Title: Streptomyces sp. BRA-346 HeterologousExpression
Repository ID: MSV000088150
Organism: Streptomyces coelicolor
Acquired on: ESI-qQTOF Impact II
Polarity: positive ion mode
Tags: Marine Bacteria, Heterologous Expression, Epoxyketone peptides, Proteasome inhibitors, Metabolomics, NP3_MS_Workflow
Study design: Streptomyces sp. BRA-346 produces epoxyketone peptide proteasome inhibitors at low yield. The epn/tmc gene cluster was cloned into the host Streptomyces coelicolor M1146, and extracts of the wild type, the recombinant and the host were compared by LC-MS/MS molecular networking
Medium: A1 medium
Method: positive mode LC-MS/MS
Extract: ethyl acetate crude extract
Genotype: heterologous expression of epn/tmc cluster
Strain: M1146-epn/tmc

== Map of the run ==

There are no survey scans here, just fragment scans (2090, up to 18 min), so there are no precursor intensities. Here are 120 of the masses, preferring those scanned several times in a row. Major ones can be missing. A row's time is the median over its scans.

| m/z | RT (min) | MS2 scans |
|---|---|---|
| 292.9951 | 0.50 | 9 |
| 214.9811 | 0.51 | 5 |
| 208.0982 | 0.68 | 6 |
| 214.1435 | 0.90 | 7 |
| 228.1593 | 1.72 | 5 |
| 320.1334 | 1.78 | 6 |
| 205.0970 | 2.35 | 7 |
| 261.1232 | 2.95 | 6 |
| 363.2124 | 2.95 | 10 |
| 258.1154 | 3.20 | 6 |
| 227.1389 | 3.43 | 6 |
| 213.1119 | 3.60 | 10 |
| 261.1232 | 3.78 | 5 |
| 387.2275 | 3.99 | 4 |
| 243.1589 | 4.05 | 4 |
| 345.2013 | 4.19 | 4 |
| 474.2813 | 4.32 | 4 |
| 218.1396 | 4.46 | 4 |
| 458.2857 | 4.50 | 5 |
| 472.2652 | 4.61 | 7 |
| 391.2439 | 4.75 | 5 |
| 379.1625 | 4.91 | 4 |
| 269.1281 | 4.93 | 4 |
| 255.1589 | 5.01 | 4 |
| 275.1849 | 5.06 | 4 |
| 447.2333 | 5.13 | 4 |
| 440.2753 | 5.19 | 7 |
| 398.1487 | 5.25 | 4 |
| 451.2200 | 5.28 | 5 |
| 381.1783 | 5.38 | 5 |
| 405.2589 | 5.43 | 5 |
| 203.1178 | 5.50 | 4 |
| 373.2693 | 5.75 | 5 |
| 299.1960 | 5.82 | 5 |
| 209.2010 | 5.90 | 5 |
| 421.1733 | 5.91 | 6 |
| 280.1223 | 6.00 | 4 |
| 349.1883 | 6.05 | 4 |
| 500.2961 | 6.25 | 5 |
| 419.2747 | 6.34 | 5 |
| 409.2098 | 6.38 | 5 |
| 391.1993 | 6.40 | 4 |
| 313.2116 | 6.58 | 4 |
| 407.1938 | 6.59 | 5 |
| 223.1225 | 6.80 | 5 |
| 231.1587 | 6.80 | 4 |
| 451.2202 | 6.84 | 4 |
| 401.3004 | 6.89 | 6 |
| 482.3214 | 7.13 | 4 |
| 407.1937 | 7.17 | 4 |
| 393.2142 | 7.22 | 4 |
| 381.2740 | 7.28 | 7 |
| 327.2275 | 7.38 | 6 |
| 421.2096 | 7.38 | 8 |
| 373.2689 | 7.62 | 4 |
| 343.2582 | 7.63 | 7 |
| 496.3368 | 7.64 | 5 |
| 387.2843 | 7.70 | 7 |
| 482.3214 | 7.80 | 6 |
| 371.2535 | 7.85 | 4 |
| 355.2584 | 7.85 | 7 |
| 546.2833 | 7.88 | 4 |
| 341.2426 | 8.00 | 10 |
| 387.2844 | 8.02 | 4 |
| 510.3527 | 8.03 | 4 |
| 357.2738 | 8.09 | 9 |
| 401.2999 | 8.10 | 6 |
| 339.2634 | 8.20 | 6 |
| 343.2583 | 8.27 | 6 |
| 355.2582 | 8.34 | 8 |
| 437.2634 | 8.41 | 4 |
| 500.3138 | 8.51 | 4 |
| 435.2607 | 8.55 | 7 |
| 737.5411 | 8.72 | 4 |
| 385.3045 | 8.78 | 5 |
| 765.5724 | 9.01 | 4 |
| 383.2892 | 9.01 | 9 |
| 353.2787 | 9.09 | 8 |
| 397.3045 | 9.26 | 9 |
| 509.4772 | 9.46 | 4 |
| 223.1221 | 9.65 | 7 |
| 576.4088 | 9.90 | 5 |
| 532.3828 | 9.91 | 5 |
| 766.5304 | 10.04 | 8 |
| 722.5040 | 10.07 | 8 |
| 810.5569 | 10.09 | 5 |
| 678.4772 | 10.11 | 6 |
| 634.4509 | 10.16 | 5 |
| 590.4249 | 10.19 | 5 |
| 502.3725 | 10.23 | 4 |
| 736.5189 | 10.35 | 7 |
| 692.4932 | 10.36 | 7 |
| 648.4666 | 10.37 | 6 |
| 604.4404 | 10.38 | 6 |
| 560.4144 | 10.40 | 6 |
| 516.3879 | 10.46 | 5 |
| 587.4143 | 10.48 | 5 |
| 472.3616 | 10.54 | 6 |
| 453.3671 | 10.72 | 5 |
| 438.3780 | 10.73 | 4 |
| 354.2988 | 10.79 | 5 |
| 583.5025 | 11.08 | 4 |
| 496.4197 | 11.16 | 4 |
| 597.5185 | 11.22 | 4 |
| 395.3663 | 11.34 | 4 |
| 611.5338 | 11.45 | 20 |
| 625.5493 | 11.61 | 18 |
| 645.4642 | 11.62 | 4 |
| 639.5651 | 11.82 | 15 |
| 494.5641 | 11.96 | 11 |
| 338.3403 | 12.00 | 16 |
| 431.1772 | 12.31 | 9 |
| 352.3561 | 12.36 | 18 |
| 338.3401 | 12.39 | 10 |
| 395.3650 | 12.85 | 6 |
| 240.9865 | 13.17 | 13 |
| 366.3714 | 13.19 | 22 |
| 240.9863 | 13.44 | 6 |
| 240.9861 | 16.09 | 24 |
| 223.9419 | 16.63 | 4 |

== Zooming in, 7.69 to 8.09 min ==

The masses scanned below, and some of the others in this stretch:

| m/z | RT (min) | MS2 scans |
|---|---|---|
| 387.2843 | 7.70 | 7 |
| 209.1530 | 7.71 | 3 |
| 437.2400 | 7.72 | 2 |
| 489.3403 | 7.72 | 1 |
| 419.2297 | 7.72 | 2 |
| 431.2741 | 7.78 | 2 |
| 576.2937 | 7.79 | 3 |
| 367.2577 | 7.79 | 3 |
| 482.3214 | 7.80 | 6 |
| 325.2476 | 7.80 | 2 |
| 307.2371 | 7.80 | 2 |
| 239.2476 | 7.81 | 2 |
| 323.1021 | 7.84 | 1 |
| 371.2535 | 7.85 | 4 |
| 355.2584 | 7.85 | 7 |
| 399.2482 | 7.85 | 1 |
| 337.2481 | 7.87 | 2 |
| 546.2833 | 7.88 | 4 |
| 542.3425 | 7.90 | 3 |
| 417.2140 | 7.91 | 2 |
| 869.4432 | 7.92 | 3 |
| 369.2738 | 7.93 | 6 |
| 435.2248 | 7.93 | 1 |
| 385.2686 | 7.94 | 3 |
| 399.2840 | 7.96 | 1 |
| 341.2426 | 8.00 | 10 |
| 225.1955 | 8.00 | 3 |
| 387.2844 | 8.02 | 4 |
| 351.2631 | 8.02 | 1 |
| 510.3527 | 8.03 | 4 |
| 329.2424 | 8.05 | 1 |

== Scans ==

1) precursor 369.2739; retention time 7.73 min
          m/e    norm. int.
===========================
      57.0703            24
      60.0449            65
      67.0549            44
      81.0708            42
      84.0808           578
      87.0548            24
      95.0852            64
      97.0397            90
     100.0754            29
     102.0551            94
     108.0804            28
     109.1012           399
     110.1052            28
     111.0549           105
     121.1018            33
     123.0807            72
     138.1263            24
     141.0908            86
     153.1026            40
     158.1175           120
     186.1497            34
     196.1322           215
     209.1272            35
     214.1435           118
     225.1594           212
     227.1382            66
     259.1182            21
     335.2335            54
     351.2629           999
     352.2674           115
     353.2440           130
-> The ion is C20H37N2O4+.
Peak assignments: 60.0449 C2H6NO+; 67.0549 C5H7+; 81.0708 C6H9+; 84.0808 C5H10N+; 95.0852 C7H11+; 97.0397 C4H5N2O+; 102.0551 C4H8NO2+; 109.1012 C8H13+; 111.0549 C5H7N2O+; 123.0807 C8H11O+; 141.0908 C8H13O2+; 158.1175 C8H16NO2+; 196.1322 C11H18NO2+; 214.1435 C11H20NO3+; 225.1594 C12H21N2O2+; 227.1382 C11H19N2O3+; 335.2335 C19H31N2O3+; 351.2629 C20H35N2O3+ (H2O lost); 353.2440 C19H33N2O4+ (CH4 lost)

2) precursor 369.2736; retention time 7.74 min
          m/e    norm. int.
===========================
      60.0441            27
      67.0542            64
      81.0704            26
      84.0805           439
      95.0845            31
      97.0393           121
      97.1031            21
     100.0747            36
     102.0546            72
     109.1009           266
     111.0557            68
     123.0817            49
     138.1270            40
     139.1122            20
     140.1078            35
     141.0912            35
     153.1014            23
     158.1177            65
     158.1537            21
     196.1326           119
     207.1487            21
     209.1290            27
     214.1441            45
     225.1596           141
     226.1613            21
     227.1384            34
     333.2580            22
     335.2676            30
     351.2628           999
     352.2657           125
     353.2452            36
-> The ion is C20H37N2O4+.
Peak assignments: 67.0542 C5H7+; 84.0805 C5H10N+; 97.0393 C4H5N2O+; 102.0546 C4H8NO2+; 109.1009 C8H13+; 111.0557 C5H7N2O+; 123.0817 C8H11O+; 158.1177 C8H16NO2+; 196.1326 C11H18NO2+; 214.1441 C11H20NO3+; 225.1596 C12H21N2O2+; 351.2628 C20H35N2O3+ (H2O lost)

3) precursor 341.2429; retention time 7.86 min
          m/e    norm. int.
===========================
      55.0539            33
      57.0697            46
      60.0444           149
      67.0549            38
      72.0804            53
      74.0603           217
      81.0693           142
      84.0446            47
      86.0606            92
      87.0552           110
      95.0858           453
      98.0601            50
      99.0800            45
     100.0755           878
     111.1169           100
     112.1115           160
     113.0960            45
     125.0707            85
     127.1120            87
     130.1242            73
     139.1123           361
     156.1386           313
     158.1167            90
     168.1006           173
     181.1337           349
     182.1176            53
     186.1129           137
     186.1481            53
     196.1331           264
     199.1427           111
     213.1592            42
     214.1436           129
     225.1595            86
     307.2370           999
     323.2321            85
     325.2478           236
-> Ion C18H33N2O4+, likely [M+H]+ of C18H32N2O4; structure open.
Peak assignments: 57.0697 C4H9+; 60.0444 C2H6NO+; 72.0804 C4H10N+; 74.0603 C3H8NO+; 81.0693 C6H9+; 84.0446 C4H6NO+; 86.0606 C4H8NO+; 87.0552 C3H7N2O+; 95.0858 C7H11+; 98.0601 C5H8NO+; 99.0800 C6H11O+; 100.0755 C5H10NO+; 111.1169 C8H15+; 112.1115 C7H14N+; 113.0960 C7H13O+; 125.0707 C6H9N2O+; 127.1120 C8H15O+; 139.1123 C9H15O+; 156.1386 C9H18NO+; 158.1167 C8H16NO2+; 168.1006 C9H14NO2+; 181.1337 C10H17N2O+; 182.1176 C10H16NO2+; 186.1129 C9H16NO3+; 186.1481 C10H20NO2+; 196.1331 C11H18NO2+; 199.1427 C10H19N2O2+; 213.1592 C11H21N2O2+; 214.1436 C11H20NO3+; 225.1595 C12H21N2O2+; 323.2321 C18H31N2O3+ (H2O lost)

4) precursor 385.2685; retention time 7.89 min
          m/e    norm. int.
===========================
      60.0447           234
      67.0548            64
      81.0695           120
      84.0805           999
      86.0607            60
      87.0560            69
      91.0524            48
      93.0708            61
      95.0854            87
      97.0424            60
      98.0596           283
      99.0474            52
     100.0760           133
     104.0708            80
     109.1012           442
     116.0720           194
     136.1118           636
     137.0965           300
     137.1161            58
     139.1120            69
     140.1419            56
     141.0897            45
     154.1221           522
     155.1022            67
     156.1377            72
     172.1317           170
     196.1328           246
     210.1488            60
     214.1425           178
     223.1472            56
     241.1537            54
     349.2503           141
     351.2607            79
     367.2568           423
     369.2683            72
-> Ion C20H37N2O5+, likely [M+H]+ of C20H36N2O5; structure open.
Peak assignments: 60.0447 C2H6NO+; 67.0548 C5H7+; 81.0695 C6H9+; 84.0805 C5H10N+; 86.0607 C4H8NO+; 87.0560 C3H7N2O+; 93.0708 C7H9+; 95.0854 C7H11+; 98.0596 C5H8NO+; 100.0760 C5H10NO+; 104.0708 C4H10NO2+; 109.1012 C8H13+; 116.0720 C5H10NO2+; 136.1118 C9H14N+; 137.0965 C9H13O+; 139.1120 C9H15O+; 140.1419 C9H18N+; 141.0897 C8H13O2+; 154.1221 C9H16NO+; 156.1377 C9H18NO+; 172.1317 C9H18NO2+; 196.1328 C11H18NO2+; 210.1488 C12H20NO2+; 214.1425 C11H20NO3+; 223.1472 C17H19+; 241.1537 C12H21N2O3+; 349.2503 C20H33N2O3+ (2 H2O lost); 367.2568 C20H35N2O4+ (H2O lost)
Chance of each structure for C20H36N2O5 [M+H]+: C=C(C)CC(NC(=O)C(CO)NC(=O)CCCCC(C)C)C(O)C1(C)CO1 (in silico), p=12%; not listed, p=88%

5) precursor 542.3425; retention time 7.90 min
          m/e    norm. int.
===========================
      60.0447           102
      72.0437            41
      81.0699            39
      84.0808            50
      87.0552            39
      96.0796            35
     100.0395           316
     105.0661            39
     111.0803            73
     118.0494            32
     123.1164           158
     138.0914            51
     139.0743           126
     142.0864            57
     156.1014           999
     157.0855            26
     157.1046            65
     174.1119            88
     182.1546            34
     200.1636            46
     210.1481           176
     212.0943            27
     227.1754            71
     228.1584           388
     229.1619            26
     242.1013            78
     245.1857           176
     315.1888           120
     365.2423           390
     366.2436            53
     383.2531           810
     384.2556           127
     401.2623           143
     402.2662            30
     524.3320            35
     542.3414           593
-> Ion C27H48N3O8+, likely [M+H]+ of C27H47N3O8; structure open.
Peak assignments: 60.0447 C2H6NO+; 72.0437 C3H6NO+; 84.0808 C5H10N+; 100.0395 C4H6NO2+; 111.0803 C7H11O+; 123.1164 C9H15+; 138.0914 C8H12NO+; 139.0743 C8H11O2+; 142.0864 C7H12NO2+; 156.1014 C8H14NO2+; 174.1119 C8H16NO3+; 200.1636 C11H22NO2+; 210.1481 C12H20NO2+; 227.1754 C12H23N2O2+; 228.1584 C12H22NO3+; 242.1013 C11H16NO5+; 245.1857 C12H25N2O3+; 315.1888 C15H27N2O5+; 365.2423 C20H33N2O4+; 383.2531 C20H35N2O5+; 401.2623 C20H37N2O6+; 542.3414 C27H48N3O8+ (precursor)

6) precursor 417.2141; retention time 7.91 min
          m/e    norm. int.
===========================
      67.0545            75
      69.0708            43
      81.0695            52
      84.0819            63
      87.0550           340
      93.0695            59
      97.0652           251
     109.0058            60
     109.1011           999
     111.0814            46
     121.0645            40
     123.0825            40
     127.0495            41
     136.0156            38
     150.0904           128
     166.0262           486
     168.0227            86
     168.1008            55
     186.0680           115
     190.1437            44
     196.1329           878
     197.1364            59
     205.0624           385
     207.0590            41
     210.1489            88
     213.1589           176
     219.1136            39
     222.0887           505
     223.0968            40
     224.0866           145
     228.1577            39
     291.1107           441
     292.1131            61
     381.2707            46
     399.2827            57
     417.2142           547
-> Low-mass fragments fit 109.1011 C8H13+, 87.0550 C3H7N2O+, 84.0819 C5H10N+, 67.0545 C5H7+. No confident formula. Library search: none.

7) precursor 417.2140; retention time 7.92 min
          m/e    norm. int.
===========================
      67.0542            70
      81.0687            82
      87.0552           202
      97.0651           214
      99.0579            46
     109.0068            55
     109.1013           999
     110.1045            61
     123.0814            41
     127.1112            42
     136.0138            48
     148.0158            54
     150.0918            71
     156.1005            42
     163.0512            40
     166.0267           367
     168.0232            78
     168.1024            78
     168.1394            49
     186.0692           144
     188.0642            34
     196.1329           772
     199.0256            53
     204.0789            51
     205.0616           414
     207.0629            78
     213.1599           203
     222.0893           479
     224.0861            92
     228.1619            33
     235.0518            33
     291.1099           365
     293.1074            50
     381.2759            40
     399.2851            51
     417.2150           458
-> Low-mass fragments fit 109.1013 C8H13+, 87.0552 C3H7N2O+, 67.0542 C5H7+. Tentative formulas, best first: C19H34N2O6P+, score 0.24. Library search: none.

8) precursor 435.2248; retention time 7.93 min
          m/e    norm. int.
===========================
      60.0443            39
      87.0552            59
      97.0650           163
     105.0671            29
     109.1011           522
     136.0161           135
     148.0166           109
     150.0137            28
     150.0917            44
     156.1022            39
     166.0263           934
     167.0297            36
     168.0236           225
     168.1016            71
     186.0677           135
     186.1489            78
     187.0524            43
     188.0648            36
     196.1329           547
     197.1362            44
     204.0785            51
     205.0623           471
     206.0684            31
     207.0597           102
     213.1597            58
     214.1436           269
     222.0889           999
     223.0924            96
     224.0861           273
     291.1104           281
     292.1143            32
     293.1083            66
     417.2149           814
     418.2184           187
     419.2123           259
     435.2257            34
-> Losses from the precursor: H2O to 417.2149. Low-mass fragments fit 109.1011 C8H13+, 87.0552 C3H7N2O+. No confident formula. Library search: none.

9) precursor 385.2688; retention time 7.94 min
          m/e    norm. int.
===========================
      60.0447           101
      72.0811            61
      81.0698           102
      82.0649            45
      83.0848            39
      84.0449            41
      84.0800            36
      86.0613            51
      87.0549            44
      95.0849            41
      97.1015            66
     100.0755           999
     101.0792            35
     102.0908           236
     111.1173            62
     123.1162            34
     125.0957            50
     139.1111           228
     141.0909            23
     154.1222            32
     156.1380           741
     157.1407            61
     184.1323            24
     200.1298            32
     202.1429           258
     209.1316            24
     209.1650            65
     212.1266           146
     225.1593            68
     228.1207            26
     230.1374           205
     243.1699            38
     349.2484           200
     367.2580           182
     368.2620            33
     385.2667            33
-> The ion is C20H37N2O5+.
Peak assignments: 60.0447 C2H6NO+; 72.0811 C4H10N+; 81.0698 C6H9+; 82.0649 C5H8N+; 84.0449 C4H6NO+; 86.0613 C4H8NO+; 87.0549 C3H7N2O+; 95.0849 C7H11+; 97.1015 C7H13+; 100.0755 C5H10NO+; 102.0908 C5H12NO+; 111.1173 C8H15+; 125.0957 C8H13O+; 139.1111 C9H15O+; 156.1380 C9H18NO+; 202.1429 C10H20NO3+; 209.1650 C12H21N2O+; 212.1266 C11H18NO3+; 225.1593 C12H21N2O2+; 230.1374 C11H20NO4+; 349.2484 C20H33N2O3+ (2 H2O lost); 367.2580 C20H35N2O4+ (H2O lost); 385.2667 C20H37N2O5+ (precursor)

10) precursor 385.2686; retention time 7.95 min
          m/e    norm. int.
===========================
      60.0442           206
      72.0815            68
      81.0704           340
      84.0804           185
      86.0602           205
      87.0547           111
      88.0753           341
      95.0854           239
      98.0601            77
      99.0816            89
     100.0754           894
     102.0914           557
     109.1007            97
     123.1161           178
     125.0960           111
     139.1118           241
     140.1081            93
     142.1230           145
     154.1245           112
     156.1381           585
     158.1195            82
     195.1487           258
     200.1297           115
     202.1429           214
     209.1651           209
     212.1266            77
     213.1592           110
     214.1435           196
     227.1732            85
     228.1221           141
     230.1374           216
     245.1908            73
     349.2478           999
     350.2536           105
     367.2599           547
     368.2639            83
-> Ion formula probably C20H37N2O5+.
Peak assignments: 60.0442 C2H6NO+; 72.0815 C4H10N+; 81.0704 C6H9+; 84.0804 C5H10N+; 86.0602 C4H8NO+; 87.0547 C3H7N2O+; 88.0753 C4H10NO+; 95.0854 C7H11+; 98.0601 C5H8NO+; 99.0816 C6H11O+; 100.0754 C5H10NO+; 102.0914 C5H12NO+; 109.1007 C8H13+; 123.1161 C9H15+; 125.0960 C8H13O+; 139.1118 C9H15O+; 140.1081 C8H14NO+; 142.1230 C8H16NO+; 156.1381 C9H18NO+; 195.1487 C11H19N2O+; 202.1429 C10H20NO3+; 209.1651 C12H21N2O+; 212.1266 C11H18NO3+; 213.1592 C11H21N2O2+; 214.1435 C11H20NO3+; 227.1732 C12H23N2O2+; 228.1221 C11H18NO4+; 230.1374 C11H20NO4+; 245.1908 C17H25O+; 349.2478 C20H33N2O3+ (2 H2O lost); 367.2599 C20H35N2O4+ (H2O lost)

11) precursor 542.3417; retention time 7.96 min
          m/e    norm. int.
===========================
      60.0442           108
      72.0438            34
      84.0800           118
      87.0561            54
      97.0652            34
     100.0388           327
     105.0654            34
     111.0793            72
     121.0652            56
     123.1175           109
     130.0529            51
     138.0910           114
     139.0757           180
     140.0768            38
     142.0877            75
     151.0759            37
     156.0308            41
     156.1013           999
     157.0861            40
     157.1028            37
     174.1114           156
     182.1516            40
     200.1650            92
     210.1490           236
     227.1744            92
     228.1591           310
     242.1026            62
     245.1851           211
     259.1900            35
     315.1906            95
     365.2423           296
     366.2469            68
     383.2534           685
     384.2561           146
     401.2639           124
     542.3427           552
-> Ion C27H48N3O8+, likely [M+H]+ of C27H47N3O8; structure open.
Peak assignments: 60.0442 C2H6NO+; 84.0800 C5H10N+; 87.0561 C3H7N2O+; 100.0388 C4H6NO2+; 111.0793 C7H11O+; 121.0652 C8H9O+; 123.1175 C9H15+; 138.0910 C8H12NO+; 139.0757 C8H11O2+; 156.1013 C8H14NO2+; 157.0861 C8H13O3+; 174.1114 C8H16NO3+; 200.1650 C11H22NO2+; 210.1490 C12H20NO2+; 227.1744 C12H23N2O2+; 228.1591 C12H22NO3+; 242.1026 C11H16NO5+; 245.1851 C12H25N2O3+; 315.1906 C15H27N2O5+; 365.2423 C20H33N2O4+; 383.2534 C20H35N2O5+; 401.2639 C20H37N2O6+; 542.3427 C27H48N3O8+ (precursor)

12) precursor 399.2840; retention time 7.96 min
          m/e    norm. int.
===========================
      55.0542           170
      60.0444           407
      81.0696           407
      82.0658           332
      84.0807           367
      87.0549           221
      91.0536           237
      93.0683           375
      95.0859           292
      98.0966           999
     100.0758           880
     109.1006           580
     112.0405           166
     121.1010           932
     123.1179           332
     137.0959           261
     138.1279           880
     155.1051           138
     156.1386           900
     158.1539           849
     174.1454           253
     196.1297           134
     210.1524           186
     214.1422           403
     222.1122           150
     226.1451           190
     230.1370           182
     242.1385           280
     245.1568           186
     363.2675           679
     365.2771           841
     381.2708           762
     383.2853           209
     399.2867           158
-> Ion formula probably C21H39N2O5+.
Peak assignments: 55.0542 C4H7+; 60.0444 C2H6NO+; 81.0696 C6H9+; 82.0658 C5H8N+; 84.0807 C5H10N+; 87.0549 C3H7N2O+; 91.0536 C7H7+; 93.0683 C7H9+; 95.0859 C7H11+; 98.0966 C6H12N+; 100.0758 C5H10NO+; 109.1006 C8H13+; 112.0405 C5H6NO2+; 121.1010 C9H13+; 123.1179 C9H15+; 137.0959 C9H13O+; 138.1279 C9H16N+; 155.1051 C9H15O2+; 156.1386 C9H18NO+; 158.1539 C9H20NO+; 214.1422 C11H20NO3+; 226.1451 C12H20NO3+; 230.1370 C11H20NO4+; 242.1385 C12H20NO4+; 381.2708 C21H37N2O4+ (H2O lost); 399.2867 C21H39N2O5+ (precursor)

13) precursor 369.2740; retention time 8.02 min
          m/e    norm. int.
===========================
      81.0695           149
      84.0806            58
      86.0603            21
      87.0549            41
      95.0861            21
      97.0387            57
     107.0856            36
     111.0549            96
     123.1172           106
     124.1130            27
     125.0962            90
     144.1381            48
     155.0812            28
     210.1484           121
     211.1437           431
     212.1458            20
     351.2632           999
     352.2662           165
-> The ion is C20H37N2O4+.
Peak assignments: 81.0695 C6H9+; 84.0806 C5H10N+; 87.0549 C3H7N2O+; 97.0387 C4H5N2O+; 111.0549 C5H7N2O+; 123.1172 C9H15+; 125.0962 C8H13O+; 144.1381 C8H18NO+; 210.1484 C12H20NO2+; 211.1437 C11H19N2O2+; 351.2632 C20H35N2O3+ (H2O lost)

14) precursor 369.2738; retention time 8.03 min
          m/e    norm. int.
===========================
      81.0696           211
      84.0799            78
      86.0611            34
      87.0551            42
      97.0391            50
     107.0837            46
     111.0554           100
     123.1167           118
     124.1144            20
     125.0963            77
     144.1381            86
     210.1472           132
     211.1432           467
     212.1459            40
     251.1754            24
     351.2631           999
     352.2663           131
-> The ion is C20H37N2O4+.
Peak assignments: 81.0696 C6H9+; 84.0799 C5H10N+; 87.0551 C3H7N2O+; 97.0391 C4H5N2O+; 111.0554 C5H7N2O+; 123.1167 C9H15+; 125.0963 C8H13O+; 144.1381 C8H18NO+; 210.1472 C12H20NO2+; 211.1432 C11H19N2O2+; 351.2631 C20H35N2O3+ (H2O lost)

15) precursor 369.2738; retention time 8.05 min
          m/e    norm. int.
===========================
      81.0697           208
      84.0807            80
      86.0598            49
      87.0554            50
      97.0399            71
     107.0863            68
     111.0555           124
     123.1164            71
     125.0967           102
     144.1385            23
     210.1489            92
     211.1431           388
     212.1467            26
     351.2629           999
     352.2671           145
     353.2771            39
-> The ion is C20H37N2O4+.
Peak assignments: 81.0697 C6H9+; 84.0807 C5H10N+; 86.0598 C4H8NO+; 87.0554 C3H7N2O+; 97.0399 C4H5N2O+; 107.0863 C8H11+; 111.0555 C5H7N2O+; 123.1164 C9H15+; 125.0967 C8H13O+; 210.1489 C12H20NO2+; 211.1431 C11H19N2O2+; 351.2629 C20H35N2O3+ (H2O lost)

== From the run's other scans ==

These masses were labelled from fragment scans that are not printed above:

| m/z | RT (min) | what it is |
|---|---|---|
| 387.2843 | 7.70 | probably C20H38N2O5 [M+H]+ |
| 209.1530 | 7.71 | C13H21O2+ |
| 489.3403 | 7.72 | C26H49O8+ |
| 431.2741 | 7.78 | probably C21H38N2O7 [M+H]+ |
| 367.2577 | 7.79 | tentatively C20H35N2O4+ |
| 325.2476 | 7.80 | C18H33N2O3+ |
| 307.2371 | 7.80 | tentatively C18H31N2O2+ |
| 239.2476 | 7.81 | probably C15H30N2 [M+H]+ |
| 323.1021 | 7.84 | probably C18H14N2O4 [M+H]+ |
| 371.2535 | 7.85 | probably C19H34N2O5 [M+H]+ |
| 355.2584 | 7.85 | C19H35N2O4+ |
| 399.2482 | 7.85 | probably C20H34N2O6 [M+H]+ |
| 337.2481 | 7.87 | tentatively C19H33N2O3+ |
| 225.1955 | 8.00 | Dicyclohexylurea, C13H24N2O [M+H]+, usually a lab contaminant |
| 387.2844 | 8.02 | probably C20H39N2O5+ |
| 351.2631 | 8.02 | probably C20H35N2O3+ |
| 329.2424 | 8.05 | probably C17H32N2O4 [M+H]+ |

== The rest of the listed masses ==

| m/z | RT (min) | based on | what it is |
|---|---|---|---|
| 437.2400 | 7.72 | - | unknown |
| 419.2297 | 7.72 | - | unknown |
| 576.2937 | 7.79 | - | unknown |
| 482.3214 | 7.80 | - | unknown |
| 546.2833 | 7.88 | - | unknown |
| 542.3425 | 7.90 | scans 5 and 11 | probably C27H47N3O8 [M+H]+ |
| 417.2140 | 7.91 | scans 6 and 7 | unknown |
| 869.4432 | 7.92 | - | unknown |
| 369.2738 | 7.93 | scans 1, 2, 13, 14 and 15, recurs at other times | C20H37N2O4+ (perhaps background, or a peak's tail) |
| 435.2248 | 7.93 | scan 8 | unknown |
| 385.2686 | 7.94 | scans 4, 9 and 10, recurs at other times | probably C20H36N2O5 [M+H]+ (perhaps background, or a peak's tail) |
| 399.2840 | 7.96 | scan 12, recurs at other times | tentatively C21H39N2O5+ (perhaps background, or a peak's tail) |
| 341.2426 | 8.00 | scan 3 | probably C18H32N2O4 [M+H]+ |
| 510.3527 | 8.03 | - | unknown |